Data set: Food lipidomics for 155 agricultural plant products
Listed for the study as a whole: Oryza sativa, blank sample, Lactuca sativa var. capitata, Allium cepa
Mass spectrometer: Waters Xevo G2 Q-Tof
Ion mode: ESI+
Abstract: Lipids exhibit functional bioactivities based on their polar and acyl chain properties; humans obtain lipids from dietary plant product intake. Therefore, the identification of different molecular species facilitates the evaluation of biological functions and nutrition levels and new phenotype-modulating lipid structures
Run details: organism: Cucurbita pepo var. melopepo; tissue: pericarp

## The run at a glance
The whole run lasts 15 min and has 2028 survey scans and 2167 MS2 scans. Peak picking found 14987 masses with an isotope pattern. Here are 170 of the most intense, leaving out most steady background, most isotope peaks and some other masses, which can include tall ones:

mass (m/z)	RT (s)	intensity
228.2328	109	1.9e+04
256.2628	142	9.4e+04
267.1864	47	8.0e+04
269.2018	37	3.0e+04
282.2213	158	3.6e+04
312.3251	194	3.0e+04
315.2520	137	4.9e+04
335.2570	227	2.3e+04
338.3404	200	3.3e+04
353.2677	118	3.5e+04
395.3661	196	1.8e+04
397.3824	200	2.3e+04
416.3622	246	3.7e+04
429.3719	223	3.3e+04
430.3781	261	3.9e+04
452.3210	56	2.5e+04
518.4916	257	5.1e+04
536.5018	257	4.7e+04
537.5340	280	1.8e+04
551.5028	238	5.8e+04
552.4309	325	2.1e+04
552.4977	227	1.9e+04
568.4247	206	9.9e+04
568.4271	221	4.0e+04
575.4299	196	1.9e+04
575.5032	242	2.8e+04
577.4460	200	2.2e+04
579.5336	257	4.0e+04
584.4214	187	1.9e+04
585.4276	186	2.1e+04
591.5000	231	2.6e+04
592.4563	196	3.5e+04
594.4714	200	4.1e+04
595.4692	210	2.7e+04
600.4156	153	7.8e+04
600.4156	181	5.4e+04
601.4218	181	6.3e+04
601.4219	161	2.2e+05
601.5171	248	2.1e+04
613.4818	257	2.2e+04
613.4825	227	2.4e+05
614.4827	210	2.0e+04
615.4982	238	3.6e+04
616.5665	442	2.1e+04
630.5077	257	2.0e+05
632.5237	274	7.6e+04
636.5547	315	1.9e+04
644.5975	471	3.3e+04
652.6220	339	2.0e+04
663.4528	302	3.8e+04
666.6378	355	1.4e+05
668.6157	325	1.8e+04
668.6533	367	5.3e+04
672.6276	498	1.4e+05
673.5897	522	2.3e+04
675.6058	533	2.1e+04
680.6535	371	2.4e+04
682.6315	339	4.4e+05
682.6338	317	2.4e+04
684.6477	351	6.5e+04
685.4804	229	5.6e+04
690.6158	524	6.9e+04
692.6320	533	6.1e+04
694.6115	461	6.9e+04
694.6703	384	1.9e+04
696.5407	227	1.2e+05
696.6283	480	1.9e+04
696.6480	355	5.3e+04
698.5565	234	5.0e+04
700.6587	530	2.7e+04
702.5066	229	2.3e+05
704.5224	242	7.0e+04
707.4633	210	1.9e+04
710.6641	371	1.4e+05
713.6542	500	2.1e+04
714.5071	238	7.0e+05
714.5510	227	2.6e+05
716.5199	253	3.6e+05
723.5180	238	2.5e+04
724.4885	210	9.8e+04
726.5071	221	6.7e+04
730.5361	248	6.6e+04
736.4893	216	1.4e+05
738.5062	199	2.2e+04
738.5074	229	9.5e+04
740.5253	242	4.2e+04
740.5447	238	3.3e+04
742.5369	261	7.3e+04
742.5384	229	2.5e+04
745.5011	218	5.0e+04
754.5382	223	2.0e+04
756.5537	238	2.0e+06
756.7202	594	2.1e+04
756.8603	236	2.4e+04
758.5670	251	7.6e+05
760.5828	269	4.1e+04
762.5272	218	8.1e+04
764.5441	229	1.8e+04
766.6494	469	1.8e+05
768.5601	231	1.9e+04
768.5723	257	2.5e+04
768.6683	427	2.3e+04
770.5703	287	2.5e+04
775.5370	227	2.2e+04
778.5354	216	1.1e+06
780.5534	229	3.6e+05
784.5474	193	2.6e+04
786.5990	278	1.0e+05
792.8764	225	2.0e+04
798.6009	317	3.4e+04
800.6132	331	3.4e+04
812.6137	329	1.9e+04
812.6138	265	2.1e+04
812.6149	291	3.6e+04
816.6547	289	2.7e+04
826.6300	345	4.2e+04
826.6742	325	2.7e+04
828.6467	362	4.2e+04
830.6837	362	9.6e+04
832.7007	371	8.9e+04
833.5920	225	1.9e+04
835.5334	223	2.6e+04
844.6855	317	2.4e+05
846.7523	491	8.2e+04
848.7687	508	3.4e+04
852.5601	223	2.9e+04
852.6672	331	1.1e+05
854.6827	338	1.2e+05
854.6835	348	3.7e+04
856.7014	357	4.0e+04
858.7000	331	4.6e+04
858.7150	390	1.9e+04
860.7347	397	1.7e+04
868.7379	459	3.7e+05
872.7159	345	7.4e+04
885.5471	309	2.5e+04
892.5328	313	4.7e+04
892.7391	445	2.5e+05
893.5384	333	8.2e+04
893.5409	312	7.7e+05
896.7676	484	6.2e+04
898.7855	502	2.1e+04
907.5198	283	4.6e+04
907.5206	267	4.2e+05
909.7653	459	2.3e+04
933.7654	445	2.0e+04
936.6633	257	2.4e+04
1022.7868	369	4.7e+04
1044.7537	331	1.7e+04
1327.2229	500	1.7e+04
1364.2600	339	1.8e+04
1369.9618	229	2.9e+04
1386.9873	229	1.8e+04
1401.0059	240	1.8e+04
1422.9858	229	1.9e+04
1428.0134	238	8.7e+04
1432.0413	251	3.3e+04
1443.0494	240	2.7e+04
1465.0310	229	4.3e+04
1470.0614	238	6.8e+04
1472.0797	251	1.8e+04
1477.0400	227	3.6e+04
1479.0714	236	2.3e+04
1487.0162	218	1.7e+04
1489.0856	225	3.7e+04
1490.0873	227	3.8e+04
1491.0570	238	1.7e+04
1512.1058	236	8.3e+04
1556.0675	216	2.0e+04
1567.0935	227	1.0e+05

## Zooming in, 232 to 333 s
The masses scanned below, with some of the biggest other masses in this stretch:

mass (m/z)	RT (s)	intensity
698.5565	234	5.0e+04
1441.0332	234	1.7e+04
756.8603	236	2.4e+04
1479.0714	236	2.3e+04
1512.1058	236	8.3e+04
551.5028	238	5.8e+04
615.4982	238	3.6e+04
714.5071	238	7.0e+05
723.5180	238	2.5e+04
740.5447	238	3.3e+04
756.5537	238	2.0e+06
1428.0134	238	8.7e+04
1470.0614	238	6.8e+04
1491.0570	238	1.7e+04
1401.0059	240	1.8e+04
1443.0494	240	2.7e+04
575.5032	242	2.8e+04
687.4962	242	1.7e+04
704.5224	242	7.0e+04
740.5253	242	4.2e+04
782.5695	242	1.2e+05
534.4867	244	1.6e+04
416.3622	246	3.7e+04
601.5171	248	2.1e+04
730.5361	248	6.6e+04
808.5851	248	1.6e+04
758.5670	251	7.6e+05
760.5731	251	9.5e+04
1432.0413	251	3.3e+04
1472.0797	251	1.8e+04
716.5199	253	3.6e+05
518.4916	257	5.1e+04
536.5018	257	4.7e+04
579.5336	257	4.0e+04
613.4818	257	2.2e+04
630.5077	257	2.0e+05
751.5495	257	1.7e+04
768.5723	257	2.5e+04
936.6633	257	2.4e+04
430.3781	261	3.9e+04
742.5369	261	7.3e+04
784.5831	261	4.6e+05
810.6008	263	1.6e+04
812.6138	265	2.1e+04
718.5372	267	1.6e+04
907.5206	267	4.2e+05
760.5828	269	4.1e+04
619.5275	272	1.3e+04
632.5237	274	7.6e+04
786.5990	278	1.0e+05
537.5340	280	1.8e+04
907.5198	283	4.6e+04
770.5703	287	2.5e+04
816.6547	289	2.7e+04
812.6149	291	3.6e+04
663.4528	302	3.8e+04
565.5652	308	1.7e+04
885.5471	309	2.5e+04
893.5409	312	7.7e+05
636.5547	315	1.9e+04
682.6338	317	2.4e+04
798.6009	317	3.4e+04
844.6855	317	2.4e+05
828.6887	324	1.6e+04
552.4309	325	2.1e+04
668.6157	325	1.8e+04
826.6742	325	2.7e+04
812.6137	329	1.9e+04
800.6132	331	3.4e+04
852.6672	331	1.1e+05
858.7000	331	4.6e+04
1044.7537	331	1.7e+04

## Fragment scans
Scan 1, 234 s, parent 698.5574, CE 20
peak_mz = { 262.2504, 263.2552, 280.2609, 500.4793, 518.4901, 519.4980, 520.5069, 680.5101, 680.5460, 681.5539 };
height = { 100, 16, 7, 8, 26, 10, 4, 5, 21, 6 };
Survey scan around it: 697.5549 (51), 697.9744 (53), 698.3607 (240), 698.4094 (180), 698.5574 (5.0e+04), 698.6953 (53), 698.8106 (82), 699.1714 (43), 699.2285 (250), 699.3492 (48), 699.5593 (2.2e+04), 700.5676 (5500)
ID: Likely formula C40H75NO8 ([M+H]+, ion C40H76NO8+). Estimated probability 0.98.
Annotated peaks:
680.5460 C40H74NO7+
520.5069 C34H66NO2+
519.4980 C38H63+
518.4901 C34H64NO2+
500.4793 C34H62NO+
280.2609 C18H34NO+
262.2504 C18H32N+

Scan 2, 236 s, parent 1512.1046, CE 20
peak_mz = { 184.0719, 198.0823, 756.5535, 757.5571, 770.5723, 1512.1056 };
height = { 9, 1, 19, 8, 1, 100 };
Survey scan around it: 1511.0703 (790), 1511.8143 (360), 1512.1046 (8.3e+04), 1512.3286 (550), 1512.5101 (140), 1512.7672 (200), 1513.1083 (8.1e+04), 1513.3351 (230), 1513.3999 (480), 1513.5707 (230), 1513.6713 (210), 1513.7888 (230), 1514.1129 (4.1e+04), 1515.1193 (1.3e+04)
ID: Best ion formula, uncertain: C84H157N2O16P2+. Another ion of the same compound would help confirm this.

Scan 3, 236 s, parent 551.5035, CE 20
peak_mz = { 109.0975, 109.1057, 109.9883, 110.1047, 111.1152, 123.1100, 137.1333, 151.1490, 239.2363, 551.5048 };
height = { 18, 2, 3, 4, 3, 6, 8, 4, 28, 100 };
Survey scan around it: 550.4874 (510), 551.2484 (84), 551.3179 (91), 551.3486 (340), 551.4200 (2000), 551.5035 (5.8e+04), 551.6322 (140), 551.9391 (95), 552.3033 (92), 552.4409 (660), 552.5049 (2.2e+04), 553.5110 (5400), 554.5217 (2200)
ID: Best ion formula, uncertain: C35H67O4+. Estimated probability 0.69.
Annotated peaks:
551.5048 C35H67O4+ precursor
239.2363 C16H31O+
151.1490 C11H19+
137.1333 C10H17+
111.1152 C8H15+

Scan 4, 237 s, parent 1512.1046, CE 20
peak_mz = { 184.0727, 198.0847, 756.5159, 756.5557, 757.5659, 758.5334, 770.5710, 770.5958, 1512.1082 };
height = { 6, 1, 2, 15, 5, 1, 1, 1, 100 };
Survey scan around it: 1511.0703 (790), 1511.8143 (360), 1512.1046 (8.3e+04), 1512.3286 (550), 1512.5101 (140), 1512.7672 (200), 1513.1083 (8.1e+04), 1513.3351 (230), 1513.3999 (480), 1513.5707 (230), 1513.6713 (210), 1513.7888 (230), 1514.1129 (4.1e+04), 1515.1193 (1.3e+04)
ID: Best ion formula, uncertain: C84H157N2O16P2+. Another ion of the same compound would help confirm this.

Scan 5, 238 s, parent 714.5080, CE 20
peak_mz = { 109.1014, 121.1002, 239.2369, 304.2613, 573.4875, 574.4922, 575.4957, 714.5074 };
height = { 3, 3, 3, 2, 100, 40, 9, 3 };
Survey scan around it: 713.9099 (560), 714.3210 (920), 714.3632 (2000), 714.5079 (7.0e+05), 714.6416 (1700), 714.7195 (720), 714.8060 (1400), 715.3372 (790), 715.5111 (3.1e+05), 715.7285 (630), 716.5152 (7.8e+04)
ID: phosphatidylethanolamine; PE 34:3; C39H72NO8P; [M+H]+. Sum composition; the individual chains are not resolved.
Annotated peaks:
714.5074 C39H73NO8P+ precursor
573.4875 C37H65O4+

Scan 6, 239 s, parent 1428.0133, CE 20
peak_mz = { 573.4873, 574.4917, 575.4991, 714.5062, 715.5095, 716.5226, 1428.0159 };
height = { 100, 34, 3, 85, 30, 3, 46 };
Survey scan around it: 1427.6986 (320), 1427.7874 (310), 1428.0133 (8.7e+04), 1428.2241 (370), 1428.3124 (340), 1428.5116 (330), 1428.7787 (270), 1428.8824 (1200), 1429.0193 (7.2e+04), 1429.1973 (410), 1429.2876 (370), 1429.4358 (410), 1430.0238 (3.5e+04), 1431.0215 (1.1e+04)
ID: Comes out with scan 5, and the two masses fit one molecule, C39H72NO8P, as [M+H]+ there and [2M+H]+ here. The ion is then C78H145N2O16P2+.

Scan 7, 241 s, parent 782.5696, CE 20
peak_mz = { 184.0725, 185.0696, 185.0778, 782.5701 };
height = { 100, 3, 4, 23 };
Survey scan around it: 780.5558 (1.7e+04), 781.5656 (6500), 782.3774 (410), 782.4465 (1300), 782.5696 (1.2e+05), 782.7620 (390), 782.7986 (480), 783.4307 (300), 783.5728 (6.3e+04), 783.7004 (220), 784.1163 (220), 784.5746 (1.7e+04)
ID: Likely formula C44H80NO8P ([M+H]+, ion C44H81NO8P+). Estimated probability 0.89.
Annotated peaks:
782.5701 C44H81NO8P+ precursor
184.0725 C5H15NO4P+

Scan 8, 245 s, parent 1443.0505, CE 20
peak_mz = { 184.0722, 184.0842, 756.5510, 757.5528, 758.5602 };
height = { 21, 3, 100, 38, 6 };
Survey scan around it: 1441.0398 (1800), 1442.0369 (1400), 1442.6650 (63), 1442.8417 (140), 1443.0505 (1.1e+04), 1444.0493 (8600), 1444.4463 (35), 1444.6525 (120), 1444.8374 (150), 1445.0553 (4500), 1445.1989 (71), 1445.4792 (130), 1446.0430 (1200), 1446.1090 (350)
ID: Best ion formula, uncertain: C80H150NO16P2+. Another ion of the same compound would help confirm this. Much of the strong signal is not assigned to this ion.

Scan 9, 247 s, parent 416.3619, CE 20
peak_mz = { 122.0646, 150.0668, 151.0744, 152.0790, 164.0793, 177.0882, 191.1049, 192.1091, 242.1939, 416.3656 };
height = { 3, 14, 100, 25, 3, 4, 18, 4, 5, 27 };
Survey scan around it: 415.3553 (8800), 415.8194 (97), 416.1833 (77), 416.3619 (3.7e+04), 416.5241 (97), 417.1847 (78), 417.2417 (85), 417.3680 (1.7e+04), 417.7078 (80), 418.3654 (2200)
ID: Ranked ion formulas (unconfirmed): C26H46N3O+, score 0.13.

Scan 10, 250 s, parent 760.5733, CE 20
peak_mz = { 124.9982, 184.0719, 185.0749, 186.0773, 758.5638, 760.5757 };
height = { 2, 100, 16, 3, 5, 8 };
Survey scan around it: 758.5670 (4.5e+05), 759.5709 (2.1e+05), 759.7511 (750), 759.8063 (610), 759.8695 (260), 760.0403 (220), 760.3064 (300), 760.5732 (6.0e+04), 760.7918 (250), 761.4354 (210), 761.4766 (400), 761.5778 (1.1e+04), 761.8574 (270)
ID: Likely the lipid PC 34:2 (C42H80NO8P, [M+H]+). The selected precursor is its M+2 isotope peak. Estimated probability 0.76.

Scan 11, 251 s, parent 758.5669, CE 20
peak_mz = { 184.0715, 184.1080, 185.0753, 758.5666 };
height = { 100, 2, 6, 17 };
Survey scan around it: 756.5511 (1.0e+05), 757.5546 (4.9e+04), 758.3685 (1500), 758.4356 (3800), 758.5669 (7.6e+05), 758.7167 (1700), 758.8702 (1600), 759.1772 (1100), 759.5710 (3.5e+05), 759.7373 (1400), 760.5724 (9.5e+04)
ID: A weak lead: PC 34:2, C42H80NO8P, [M+H]+. Estimated probability 0.54.
Annotated peaks:
758.5666 C42H81NO8P+ precursor
184.0715 C5H15NO4P+

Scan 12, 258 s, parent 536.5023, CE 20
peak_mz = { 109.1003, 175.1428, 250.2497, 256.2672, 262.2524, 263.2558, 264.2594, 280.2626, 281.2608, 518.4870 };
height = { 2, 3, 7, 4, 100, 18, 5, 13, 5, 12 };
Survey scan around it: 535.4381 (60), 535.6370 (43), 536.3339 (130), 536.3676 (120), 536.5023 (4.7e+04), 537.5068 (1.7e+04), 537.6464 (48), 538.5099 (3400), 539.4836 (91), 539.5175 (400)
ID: A weak lead: Cer 34:2;O2, C34H65NO3, [M+H]+. Another ion of the same compound would help confirm this. Estimated probability 0.55.
Annotated peaks:
280.2626 C18H34NO+
262.2524 C18H32N+

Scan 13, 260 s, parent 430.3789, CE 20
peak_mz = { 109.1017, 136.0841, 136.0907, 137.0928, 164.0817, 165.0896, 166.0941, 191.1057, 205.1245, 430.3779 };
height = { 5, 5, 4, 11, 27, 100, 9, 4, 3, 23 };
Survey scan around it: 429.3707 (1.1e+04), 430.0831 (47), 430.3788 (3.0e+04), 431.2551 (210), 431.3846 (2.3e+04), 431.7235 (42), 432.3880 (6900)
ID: Best ion formula, uncertain: C29H49O2+. The selected precursor is its M+1 isotope peak. Estimated probability 0.72.

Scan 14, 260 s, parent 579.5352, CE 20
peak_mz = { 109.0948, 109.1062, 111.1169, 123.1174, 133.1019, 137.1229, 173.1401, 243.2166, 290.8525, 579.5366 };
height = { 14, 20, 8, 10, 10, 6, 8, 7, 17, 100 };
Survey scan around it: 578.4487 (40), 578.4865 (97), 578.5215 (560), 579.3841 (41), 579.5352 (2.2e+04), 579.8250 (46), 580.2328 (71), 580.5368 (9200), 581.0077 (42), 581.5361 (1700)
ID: The ion is C37H71O4+. A better scan would help confirm this.

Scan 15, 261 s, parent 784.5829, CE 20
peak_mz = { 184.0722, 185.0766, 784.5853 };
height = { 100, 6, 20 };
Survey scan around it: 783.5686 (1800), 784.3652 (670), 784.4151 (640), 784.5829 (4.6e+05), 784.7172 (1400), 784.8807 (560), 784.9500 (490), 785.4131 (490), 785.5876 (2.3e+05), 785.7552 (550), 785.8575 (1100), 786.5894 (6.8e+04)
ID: Likely formula C44H82NO8P ([M+H]+, ion C44H83NO8P+). Estimated probability 0.86. Likely class: Glycerophospholipids.
Annotated peaks:
784.5853 C44H83NO8P+ precursor
184.0722 C5H15NO4P+

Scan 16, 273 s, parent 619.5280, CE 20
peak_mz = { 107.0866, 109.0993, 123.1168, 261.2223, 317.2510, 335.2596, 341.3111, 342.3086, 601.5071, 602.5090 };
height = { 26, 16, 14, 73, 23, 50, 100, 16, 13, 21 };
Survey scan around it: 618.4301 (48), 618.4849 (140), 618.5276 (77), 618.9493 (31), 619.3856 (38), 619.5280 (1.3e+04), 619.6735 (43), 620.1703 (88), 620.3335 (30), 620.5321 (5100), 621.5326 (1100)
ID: The ion is C39H71O5+.

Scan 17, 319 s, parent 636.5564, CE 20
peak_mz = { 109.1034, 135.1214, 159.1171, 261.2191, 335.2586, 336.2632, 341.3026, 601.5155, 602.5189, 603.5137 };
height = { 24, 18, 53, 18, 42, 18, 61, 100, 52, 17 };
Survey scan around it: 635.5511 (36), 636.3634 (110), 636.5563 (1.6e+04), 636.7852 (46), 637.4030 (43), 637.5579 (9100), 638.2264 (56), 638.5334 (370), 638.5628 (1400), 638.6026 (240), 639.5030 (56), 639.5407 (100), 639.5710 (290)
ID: The ion is C39H74NO5+. Estimated probability 1.00. Likely class: Glycerolipids.
Annotated peaks:
602.5189 C38H68NO4+
601.5155 C39H69O4+
341.3026 C21H41O3+
335.2586 C21H35O3+
261.2191 C18H29O+
159.1171 C12H15+

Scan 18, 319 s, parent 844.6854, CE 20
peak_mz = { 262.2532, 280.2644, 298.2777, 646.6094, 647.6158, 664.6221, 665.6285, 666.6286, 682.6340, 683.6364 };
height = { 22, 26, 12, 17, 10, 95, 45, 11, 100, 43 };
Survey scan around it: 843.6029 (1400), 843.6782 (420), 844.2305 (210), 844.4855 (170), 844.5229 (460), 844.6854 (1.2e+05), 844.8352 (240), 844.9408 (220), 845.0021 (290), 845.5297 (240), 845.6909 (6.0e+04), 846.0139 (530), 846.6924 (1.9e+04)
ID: Likely formula C48H93NO10 ([M+H]+, ion C48H94NO10+). Estimated probability 0.98. Likely class: Sphingolipids.
Annotated peaks:
682.6340 C42H84NO5+
664.6221 C42H82NO4+
647.6158 C46H79O+
646.6094 C42H80NO3+
280.2644 C18H34NO+
262.2532 C18H32N+

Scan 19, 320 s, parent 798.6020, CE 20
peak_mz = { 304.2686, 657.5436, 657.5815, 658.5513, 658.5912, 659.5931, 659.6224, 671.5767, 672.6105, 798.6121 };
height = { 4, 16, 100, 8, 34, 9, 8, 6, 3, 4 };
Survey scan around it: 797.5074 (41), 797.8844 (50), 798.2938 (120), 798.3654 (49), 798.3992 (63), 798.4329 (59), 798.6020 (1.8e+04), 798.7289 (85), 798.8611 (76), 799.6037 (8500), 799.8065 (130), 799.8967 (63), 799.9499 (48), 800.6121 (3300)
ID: phosphatidylethanolamine; PE 40:3; C45H84NO8P; [M+H]+.
Annotated peaks:
658.5513 C38H77NO5P+
657.5815 C43H77O4+

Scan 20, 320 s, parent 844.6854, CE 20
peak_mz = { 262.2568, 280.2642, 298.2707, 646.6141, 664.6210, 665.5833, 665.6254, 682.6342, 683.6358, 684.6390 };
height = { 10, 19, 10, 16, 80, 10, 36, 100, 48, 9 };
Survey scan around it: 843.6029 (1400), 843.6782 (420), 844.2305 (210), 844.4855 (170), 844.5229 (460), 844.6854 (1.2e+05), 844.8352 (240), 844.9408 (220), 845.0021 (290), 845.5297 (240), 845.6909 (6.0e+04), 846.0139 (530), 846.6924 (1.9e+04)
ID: Likely formula C48H93NO10 ([M+H]+, ion C48H94NO10+). Estimated probability 0.96. Likely class: Sphingolipids.
Annotated peaks:
682.6342 C42H84NO5+
665.5833 C45H77O3+
664.6210 C42H82NO4+
646.6141 C42H80NO3+
280.2642 C18H34NO+

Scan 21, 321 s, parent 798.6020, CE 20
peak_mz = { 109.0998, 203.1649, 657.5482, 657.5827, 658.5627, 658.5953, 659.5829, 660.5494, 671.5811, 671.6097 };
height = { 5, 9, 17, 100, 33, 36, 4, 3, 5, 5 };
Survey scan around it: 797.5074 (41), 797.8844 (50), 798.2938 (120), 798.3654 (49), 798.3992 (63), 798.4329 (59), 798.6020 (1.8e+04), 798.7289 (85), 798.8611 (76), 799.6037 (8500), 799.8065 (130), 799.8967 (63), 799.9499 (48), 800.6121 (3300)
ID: PE 40:3, C45H84NO8P, [M+H]+; phosphatidylethanolamine by its class-specific fragments.
Annotated peaks:
657.5827 C43H77O4+
657.5482 C42H73O5+
203.1649 C11H23O3+
109.0998 C8H13+

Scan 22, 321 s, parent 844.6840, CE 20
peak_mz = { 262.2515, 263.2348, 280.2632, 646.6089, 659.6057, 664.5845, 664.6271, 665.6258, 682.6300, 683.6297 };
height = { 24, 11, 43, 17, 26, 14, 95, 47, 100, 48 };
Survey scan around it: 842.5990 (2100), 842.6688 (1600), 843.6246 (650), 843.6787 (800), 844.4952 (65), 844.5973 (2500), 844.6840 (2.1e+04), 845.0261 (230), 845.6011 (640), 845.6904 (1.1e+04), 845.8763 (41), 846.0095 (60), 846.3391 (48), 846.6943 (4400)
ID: Likely formula C48H93NO10 ([M+H]+, ion C48H94NO10+). Estimated probability 0.93. Likely class: Sphingolipids.
Annotated peaks:
683.6297 C46H83O3+
682.6300 C42H84NO5+
665.6258 C46H81O2+
664.6271 C42H82NO4+
664.5845 C41H78NO5+
646.6089 C42H80NO3+
280.2632 C18H34NO+
263.2348 C18H31O+
262.2515 C18H32N+

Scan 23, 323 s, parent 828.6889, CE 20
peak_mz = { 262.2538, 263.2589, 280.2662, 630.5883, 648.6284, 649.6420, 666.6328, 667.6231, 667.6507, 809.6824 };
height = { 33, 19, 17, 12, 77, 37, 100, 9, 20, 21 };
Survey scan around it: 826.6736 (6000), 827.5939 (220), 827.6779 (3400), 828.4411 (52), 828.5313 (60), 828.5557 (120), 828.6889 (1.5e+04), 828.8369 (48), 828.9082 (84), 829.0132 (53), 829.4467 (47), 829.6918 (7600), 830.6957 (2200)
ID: [M+H]+ of HexCer 42:1;O3, C48H93NO9. Estimated probability 0.90.
Annotated peaks:
667.6231 C42H83O5+
649.6420 C43H85O3+
648.6284 C42H82NO3+
280.2662 C18H34NO+
262.2538 C18H32N+

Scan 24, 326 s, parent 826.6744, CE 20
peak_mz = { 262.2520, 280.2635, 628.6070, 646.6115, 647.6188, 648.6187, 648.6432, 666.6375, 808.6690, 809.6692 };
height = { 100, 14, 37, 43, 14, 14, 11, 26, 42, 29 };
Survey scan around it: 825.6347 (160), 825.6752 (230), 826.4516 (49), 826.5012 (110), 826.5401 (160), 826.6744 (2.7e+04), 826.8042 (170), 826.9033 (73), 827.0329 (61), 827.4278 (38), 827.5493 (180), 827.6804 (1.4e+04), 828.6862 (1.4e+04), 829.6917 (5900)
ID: A weak lead: HexCer 42:2;O3, C48H91NO9, [M+H]+. Estimated probability 0.64.
Annotated peaks:
808.6690 C48H90NO8+
666.6375 C42H84NO4+
648.6432 C46H82N+
646.6115 C42H80NO3+
628.6070 C42H78NO2+
280.2635 C18H34NO+
262.2520 C18H32N+

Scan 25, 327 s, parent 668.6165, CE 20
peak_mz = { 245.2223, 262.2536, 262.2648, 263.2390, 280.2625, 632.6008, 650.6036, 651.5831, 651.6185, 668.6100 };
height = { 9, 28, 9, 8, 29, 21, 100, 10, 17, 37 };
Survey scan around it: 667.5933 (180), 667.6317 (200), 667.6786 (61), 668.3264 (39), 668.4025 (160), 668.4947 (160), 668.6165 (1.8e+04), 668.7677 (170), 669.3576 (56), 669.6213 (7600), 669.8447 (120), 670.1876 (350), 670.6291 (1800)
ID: Likely formula C41H81NO5 ([M+H]+, ion C41H82NO5+). Estimated probability 0.93. Likely class: Sphingolipids. A better scan would help confirm this.
Annotated peaks:
650.6036 C41H80NO4+
632.6008 C41H78NO3+
280.2625 C18H34NO+
263.2390 C18H31O+
262.2536 C18H32N+

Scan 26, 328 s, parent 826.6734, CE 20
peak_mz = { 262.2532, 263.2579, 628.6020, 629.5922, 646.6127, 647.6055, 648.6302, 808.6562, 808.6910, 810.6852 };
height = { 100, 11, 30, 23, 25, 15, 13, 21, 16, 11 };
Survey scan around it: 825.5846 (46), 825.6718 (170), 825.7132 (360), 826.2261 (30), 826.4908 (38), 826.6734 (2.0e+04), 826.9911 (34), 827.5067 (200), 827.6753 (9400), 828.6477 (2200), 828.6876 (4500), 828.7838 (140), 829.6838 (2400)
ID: Likely the lipid HexCer 42:2;O3 (C48H91NO9, [M+H]+). Estimated probability 0.75.
Annotated peaks:
648.6302 C42H82NO3+
647.6055 C46H79O+
646.6127 C42H80NO3+
629.5922 C42H77O3+
628.6020 C42H78NO2+
262.2532 C18H32N+

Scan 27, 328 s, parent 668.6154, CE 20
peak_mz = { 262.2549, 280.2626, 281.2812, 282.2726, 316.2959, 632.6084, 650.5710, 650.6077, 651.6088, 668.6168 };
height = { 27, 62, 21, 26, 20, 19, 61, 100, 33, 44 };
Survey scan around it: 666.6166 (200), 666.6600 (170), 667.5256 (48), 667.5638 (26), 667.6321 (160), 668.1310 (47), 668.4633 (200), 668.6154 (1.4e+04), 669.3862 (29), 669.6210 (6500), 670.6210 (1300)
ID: A weak lead: Cer 41:1;O4, C41H81NO5, [M+H]+. Estimated probability 0.58.
Annotated peaks:
668.6168 C41H82NO5+ precursor
650.6077 C41H80NO4+
281.2812 C19H37O+
280.2626 C18H34NO+
262.2549 C18H32N+

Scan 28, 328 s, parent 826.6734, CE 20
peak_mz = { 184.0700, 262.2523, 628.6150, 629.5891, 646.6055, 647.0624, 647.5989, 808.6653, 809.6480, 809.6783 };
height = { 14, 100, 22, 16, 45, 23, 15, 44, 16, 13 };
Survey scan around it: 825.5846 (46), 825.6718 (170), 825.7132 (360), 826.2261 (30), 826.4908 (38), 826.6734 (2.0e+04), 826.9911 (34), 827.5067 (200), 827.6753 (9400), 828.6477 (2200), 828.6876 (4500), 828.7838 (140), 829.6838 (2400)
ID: Likely formula C48H91NO9 ([M+H]+, ion C48H92NO9+). Estimated probability 0.85.
Annotated peaks:
809.6480 C48H89O9+
808.6653 C48H90NO8+
647.5989 C42H79O4+
629.5891 C42H77O3+
262.2523 C18H32N+

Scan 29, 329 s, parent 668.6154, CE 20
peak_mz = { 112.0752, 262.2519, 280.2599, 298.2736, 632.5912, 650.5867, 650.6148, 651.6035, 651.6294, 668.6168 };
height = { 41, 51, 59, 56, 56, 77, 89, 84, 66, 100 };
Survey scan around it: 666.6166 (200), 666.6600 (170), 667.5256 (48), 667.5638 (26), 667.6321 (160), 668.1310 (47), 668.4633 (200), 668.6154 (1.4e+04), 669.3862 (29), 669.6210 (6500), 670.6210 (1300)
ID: The ion is C41H82NO5+. A better scan would help confirm this.

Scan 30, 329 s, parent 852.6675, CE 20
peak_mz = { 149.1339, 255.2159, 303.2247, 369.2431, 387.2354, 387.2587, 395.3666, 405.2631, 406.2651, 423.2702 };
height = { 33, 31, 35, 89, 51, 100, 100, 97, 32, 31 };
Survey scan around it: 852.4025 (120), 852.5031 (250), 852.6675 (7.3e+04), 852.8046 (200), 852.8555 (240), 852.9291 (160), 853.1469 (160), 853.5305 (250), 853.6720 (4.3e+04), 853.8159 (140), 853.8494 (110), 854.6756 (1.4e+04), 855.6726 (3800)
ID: The ion is C53H90NO7+. A better scan would help confirm this. Estimated probability 0.95.
Annotated peaks:
405.2631 C24H37O5+
395.3666 C29H47+
369.2431 C24H33O3+
149.1339 C11H17+

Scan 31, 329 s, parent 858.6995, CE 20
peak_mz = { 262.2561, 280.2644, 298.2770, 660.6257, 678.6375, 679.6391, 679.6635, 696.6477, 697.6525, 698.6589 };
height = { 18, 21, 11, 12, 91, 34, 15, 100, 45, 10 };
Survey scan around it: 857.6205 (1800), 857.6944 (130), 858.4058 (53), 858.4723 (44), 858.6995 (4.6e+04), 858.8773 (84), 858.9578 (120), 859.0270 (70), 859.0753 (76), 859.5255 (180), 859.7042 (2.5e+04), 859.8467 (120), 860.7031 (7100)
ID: Likely formula C49H95NO10 ([M+H]+, ion C49H96NO10+). Estimated probability 0.97. Likely class: Sphingolipids.
Annotated peaks:
696.6477 C43H86NO5+
679.6635 C44H87O4+
678.6375 C43H84NO4+
660.6257 C43H82NO3+
298.2770 C18H36NO2+
280.2644 C18H34NO+

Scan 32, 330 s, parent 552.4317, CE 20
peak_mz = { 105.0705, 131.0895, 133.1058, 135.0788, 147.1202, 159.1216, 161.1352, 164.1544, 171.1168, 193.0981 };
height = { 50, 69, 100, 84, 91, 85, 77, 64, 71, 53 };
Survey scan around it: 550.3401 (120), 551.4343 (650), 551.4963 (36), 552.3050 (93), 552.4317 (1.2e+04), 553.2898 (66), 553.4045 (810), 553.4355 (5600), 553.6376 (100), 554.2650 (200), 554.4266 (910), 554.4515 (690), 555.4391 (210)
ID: Small ions: 105.0705 C8H9+.

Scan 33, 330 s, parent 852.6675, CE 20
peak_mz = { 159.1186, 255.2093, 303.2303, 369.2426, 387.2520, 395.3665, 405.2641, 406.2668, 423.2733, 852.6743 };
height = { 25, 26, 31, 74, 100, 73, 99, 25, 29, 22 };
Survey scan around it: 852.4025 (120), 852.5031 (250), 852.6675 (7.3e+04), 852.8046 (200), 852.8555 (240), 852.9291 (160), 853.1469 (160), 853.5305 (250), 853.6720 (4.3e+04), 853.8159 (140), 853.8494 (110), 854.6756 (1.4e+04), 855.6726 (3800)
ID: Best ion formula, uncertain: C53H90NO7+. Estimated probability 0.58.
Annotated peaks:
852.6743 C53H90NO7+ precursor
423.2733 C24H39O6+
405.2641 C24H37O5+
395.3665 C29H47+
387.2520 C24H35O4+
369.2426 C24H33O3+
303.2303 C20H31O2+
255.2093 C19H27+
159.1186 C12H15+

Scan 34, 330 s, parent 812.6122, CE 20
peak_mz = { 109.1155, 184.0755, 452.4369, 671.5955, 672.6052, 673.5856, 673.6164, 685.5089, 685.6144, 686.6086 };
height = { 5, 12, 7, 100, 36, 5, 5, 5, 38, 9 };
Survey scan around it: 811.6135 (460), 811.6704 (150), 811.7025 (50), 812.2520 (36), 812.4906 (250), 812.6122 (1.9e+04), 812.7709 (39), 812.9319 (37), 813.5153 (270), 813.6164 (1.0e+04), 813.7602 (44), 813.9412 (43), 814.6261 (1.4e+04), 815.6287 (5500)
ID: The ion is C46H87NO8P+. Estimated probability 0.98. Likely class: Glycerophospholipids.
Annotated peaks:
686.6086 C44H80NO4+
685.6144 C45H81O4+
673.6164 C44H81O4+
673.5856 C40H82O5P+
672.6052 C40H83NO4P+
671.5955 C44H79O4+
184.0755 C12H10NO+

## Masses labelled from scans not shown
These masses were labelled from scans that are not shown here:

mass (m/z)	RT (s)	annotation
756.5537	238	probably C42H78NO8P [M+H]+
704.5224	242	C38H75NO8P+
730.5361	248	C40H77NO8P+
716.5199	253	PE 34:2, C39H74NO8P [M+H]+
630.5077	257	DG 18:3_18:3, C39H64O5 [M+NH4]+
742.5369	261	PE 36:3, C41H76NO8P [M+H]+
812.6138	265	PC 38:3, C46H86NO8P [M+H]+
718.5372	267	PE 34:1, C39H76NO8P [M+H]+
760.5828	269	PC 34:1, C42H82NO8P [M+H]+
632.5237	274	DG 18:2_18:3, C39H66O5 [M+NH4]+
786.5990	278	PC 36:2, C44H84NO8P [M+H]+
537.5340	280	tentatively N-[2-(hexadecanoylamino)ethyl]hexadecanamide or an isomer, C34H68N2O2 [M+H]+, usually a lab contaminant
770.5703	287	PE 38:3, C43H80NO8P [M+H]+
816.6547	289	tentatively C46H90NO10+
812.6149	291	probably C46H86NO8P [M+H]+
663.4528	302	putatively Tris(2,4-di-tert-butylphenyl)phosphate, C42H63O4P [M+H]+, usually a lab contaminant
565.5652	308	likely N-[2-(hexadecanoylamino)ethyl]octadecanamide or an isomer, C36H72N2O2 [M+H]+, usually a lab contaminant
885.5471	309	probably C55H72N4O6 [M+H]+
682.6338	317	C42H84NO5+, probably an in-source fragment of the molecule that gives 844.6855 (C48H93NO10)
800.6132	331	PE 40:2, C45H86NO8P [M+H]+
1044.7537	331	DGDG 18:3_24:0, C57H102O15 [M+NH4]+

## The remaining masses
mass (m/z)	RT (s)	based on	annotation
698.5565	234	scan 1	probably C40H75NO8 [M+H]+
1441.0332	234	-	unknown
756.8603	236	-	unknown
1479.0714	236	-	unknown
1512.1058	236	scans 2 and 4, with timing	probably [2M+H]+ of the molecule that gives 756.5537 (C42H78NO8P)
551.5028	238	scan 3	tentatively C35H67O4+
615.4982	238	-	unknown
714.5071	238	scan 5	PE 34:3, C39H72NO8P [M+H]+
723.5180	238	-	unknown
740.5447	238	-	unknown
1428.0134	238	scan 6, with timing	probably [2M+H]+ of the molecule that gives 714.5071 (PE 34:3)
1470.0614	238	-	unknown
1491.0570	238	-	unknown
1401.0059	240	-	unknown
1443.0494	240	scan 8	tentatively C80H150NO16P2+ (the spectrum may be mixed)
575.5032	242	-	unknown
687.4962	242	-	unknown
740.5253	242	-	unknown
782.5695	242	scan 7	probably C44H80NO8P [M+H]+
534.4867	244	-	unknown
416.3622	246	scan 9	unknown
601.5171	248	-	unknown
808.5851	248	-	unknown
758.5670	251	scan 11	tentatively PC 34:2, C42H80NO8P [M+H]+
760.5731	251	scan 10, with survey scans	probably an isotope peak of 758.5670
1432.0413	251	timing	probably [2M+H]+ of the molecule that gives 716.5199 (PE 34:2)
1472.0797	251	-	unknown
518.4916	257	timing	probably [M+H-H2O]+ of the molecule that gives 536.5018 (tentatively Cer 34:2;O2)
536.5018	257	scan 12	tentatively Cer 34:2;O2, C34H65NO3 [M+H]+
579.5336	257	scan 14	probably C37H71O4+
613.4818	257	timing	probably [M+H]+ of the molecule that gives 630.5077 (DG 18:3_18:3)
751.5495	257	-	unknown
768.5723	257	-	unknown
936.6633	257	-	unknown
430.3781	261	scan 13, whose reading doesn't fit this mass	unknown
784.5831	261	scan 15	probably C44H82NO8P [M+H]+
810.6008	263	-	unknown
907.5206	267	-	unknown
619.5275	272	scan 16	probably C39H71O5+
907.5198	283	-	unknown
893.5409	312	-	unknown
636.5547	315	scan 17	C39H74NO5+
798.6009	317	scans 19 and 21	PE 40:3, C45H84NO8P [M+H]+
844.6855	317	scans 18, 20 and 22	probably C48H93NO10 [M+H]+
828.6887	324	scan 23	HexCer 42:1;O3, C48H93NO9 [M+H]+
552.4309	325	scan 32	unknown
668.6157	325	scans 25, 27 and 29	tentatively Cer 41:1;O4, C41H81NO5 [M+H]+
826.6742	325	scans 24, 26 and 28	likely HexCer 42:2;O3, C48H91NO9 [M+H]+
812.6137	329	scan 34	C46H87NO8P+
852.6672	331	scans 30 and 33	probably C53H90NO7+
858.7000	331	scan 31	probably C49H95NO10 [M+H]+

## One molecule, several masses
- At 238 s, 2 masses probably come from one molecule, PE 34:3 (C39H72NO8P): 714.5071 [M+H]+ and 1428.0134 [2M+H]+.
- At 238 s, 2 masses probably come from one molecule, C42H78NO8P: 756.5537 [M+H]+ and 1512.1058 [2M+H]+.
- At 253 s, 2 masses probably come from one molecule, PE 34:2 (C39H74NO8P): 716.5199 [M+H]+ and 1432.0413 [2M+H]+.
- At 257 s, 2 masses probably come from one molecule, DG 18:3_18:3 (C39H64O5): 630.5077 [M+NH4]+ and 613.4818 [M+H]+.
- At 257 s, 2 masses probably come from one molecule, tentatively Cer 34:2;O2 (C34H65NO3): 536.5018 [M+H]+ and 518.4916 [M+H-H2O]+.
- At 317 s, 2 masses probably come from one molecule, C48H93NO10: 844.6855 [M+H]+ and 682.6338 fragment.